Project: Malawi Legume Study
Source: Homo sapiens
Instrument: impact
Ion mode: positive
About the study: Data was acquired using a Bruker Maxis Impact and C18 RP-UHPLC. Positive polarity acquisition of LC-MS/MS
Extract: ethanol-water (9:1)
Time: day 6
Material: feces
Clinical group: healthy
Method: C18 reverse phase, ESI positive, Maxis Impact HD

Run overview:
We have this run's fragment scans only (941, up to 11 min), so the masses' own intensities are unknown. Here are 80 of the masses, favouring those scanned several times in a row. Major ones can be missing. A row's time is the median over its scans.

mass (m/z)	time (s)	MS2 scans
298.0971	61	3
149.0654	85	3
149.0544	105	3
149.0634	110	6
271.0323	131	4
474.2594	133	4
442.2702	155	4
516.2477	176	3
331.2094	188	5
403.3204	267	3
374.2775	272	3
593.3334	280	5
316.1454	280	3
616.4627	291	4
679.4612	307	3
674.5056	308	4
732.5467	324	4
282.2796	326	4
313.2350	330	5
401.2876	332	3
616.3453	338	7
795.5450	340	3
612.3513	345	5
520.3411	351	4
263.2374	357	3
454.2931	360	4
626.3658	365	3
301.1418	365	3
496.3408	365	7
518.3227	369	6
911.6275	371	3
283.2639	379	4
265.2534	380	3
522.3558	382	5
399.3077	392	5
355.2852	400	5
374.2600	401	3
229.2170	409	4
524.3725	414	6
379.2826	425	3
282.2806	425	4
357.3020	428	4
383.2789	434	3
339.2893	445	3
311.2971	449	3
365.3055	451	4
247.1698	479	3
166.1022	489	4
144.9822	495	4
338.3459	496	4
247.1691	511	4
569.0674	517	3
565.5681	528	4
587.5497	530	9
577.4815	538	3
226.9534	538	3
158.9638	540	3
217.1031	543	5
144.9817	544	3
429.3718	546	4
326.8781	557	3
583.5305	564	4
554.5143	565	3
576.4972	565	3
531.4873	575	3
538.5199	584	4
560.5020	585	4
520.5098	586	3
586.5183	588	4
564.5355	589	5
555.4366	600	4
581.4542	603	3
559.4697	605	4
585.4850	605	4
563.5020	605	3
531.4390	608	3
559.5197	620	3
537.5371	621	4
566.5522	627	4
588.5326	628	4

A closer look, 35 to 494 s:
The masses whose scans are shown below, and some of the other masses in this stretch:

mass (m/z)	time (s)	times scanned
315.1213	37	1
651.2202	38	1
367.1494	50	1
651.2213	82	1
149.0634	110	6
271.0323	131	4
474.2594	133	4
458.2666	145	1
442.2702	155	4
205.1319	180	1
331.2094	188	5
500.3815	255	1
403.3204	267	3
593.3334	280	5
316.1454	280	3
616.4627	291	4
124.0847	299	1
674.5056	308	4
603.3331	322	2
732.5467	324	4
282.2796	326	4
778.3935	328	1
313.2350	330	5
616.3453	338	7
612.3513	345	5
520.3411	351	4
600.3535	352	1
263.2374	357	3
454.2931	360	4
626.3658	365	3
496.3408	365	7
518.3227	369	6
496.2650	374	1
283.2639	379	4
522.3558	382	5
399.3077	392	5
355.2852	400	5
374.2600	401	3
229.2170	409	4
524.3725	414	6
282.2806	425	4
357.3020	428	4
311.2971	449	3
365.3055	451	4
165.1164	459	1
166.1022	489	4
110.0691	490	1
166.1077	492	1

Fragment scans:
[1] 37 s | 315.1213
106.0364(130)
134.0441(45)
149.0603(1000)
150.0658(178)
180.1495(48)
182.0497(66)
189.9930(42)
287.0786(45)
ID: Likely Diethylene glycol dibenzoate, O=C(OCCOCCOC(=O)c1ccccc1)c1ccccc1 (C18H18O5, [M+H]+). A better scan would help confirm this.
Structure candidates for C18H18O5 [M+H]+, most likely first: 0.87 Diethylene glycol dibenzoate, O=C(OCCOCCOC(=O)c1ccccc1)c1ccccc1; 0.13 something else
Peak formulas, by exact mass: 149.0603 = C9H9O2+ (loss of C9H10O3)

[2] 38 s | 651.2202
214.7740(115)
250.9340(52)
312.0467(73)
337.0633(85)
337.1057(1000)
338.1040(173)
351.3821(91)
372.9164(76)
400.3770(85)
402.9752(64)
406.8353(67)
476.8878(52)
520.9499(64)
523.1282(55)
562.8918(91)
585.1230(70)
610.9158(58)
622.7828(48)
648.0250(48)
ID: Appears at about the same time as scan 1, and together they fit one molecule, C18H18O5, as [M+H]+ there and [2M+Na]+ here. Tentatively Diethylene glycol dibenzoate, O=C(OCCOCCOC(=O)c1ccccc1)c1ccccc1 or a related isomer (C18H18O5, [2M+Na]+). This ion alone may not settle the call.

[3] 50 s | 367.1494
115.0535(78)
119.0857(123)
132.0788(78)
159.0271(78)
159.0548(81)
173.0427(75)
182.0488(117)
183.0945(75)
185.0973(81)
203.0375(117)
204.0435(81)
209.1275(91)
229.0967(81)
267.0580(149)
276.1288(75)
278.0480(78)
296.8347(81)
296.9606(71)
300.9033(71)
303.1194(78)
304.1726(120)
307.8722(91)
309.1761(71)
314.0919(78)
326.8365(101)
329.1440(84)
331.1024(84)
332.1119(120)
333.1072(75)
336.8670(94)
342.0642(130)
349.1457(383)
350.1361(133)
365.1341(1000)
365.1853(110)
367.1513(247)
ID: The ion is C17H23N2O7+. A better scan would help confirm this.

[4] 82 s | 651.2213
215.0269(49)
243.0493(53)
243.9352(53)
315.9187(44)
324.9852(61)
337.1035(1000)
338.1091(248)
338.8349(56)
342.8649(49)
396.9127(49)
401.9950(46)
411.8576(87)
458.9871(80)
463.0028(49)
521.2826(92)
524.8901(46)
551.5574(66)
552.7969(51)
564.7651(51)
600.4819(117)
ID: Best ion formula, uncertain: C36H36NaO10+. A better scan would help confirm this.

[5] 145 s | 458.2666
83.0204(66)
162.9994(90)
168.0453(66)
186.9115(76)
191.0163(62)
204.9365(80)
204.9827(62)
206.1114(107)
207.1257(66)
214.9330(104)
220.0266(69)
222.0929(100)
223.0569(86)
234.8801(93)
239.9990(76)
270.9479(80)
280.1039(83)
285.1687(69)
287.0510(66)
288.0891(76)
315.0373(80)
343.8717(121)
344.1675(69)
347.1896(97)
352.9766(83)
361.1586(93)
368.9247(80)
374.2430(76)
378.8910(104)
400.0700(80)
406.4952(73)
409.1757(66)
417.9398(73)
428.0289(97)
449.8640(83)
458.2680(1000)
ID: Best ion formula, uncertain: C25H36N3O5+. A better scan would help confirm this.

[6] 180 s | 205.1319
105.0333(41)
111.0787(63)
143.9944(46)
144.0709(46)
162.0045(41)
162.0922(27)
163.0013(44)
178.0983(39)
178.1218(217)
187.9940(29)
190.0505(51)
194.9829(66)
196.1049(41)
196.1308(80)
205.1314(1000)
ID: The ion is C10H18N2NaO+. A better scan would help confirm this.

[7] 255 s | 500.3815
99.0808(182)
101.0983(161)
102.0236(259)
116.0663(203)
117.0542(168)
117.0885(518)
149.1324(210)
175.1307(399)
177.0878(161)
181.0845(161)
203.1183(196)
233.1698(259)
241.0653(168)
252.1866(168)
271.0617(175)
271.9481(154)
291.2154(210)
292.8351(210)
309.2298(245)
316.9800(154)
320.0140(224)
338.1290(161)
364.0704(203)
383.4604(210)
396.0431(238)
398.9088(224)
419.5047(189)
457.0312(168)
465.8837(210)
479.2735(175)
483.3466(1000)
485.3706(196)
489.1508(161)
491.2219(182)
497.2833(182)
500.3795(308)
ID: Best ion formula, uncertain: C24H54NO9+. A better scan would help confirm this. Much of the strong signal is not assigned to this ion.

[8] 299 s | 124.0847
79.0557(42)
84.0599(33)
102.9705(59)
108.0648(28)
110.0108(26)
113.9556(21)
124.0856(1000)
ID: Best ion formula, uncertain: C4H11N3Na+. A better scan would help confirm this.

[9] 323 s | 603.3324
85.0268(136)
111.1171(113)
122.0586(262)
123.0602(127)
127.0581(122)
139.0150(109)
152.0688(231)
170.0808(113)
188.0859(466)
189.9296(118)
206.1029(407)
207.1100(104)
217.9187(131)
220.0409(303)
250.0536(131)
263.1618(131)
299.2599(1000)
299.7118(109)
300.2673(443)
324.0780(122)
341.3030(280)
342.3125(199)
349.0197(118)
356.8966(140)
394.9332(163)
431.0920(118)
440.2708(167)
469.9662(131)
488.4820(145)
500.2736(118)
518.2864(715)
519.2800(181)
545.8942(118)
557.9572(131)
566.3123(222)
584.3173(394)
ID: Fragments with one fitting formula: 111.1171 C8H15+.

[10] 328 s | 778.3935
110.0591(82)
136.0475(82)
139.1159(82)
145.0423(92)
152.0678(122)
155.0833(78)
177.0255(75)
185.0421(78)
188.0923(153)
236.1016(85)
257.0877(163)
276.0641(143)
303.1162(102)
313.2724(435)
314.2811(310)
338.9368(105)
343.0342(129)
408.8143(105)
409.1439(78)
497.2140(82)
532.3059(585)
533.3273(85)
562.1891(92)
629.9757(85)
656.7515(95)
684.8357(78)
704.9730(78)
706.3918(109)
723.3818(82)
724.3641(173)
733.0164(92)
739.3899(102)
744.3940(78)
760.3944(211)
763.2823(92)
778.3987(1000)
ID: Mass differences fit 3 H2O to 724.3641.

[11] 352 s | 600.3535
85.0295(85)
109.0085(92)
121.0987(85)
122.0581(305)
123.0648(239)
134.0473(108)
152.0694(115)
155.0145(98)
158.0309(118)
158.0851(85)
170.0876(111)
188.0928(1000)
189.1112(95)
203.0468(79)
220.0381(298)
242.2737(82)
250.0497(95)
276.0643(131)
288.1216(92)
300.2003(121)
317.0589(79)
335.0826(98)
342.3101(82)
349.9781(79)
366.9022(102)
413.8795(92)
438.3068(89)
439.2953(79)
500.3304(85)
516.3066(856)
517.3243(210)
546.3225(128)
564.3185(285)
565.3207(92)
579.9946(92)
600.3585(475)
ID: Mass differences fit 3 H2O to 546.3225. Fragments with one fitting formula: 85.0295 C4H5O2+.

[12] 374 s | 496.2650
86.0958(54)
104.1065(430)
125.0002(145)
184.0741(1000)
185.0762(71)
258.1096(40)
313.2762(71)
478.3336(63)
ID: Fragments with one fitting formula: 104.1065 C5H14NO+, 86.0958 C5H12N+.

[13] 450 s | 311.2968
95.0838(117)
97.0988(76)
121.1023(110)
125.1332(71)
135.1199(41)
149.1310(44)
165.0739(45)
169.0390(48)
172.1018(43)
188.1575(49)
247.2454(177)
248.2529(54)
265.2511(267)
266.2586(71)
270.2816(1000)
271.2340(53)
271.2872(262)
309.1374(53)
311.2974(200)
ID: The ion is C20H39O2+. A better scan would help confirm this. Much of the strong signal is not assigned to this ion.

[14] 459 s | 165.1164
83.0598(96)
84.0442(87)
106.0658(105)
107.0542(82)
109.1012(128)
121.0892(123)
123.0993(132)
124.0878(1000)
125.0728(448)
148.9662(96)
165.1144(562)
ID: Fragments with one fitting formula: 109.1012 C8H13+, 106.0658 C7H8N+.

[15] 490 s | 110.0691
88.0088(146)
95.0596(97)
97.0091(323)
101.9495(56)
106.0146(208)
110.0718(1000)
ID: Best ion formula, uncertain: C5H8N3+.

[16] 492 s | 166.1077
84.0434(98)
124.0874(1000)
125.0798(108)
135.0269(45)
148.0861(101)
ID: Unknown.

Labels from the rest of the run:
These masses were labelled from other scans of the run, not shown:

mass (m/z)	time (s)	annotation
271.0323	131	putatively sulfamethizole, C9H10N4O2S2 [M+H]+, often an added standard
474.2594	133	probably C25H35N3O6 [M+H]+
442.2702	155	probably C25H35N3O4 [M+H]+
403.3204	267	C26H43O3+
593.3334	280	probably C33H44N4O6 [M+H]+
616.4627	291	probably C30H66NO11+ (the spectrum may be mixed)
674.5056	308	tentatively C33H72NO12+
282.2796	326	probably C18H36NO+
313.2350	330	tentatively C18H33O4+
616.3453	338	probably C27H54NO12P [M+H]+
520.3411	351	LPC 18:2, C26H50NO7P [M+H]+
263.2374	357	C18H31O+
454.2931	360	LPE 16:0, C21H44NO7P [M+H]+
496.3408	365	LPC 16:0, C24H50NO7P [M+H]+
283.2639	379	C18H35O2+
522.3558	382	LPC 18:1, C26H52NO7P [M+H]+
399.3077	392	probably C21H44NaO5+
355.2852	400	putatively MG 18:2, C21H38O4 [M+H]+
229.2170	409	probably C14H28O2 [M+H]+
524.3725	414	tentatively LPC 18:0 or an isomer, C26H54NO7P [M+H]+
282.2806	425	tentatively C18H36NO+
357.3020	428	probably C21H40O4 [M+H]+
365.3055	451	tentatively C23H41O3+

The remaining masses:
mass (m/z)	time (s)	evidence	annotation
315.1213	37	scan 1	likely Diethylene glycol dibenzoate, C18H18O5 [M+H]+, usually a lab contaminant
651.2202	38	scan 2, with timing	probably [2M+Na]+ of the molecule that gives 315.1213 (likely Diethylene glycol dibenzoate), usually a lab contaminant
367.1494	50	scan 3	probably C17H23N2O7+
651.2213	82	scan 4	tentatively C36H36NaO10+
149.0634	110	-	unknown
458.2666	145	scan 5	tentatively C25H36N3O5+
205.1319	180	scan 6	probably C10H18N2NaO+
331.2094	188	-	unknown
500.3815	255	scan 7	tentatively C24H54NO9+ (the spectrum may be mixed)
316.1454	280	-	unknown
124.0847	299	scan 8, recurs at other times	tentatively C4H11N3Na+ (perhaps background, or a peak's tail)
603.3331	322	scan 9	unknown
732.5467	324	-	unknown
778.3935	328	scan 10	unknown
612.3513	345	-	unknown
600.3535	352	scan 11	unknown
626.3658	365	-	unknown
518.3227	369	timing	probably [M+Na]+ of the molecule that gives 496.3408 (LPC 16:0)
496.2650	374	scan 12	unknown
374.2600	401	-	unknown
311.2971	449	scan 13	probably C20H39O2+ (the spectrum may be mixed)
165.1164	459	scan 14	unknown
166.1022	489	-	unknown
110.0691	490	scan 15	tentatively C5H8N3+
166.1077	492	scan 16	unknown

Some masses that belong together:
- At 37 s, 2 masses probably come from one molecule, likely Diethylene glycol dibenzoate (C18H18O5), usually a lab contaminant: 315.1213 [M+H]+ and 651.2202 [2M+Na]+.
- At 365 s, 2 masses probably come from one molecule, LPC 16:0 (C24H50NO7P): 496.3408 [M+H]+ and 518.3227 [M+Na]+.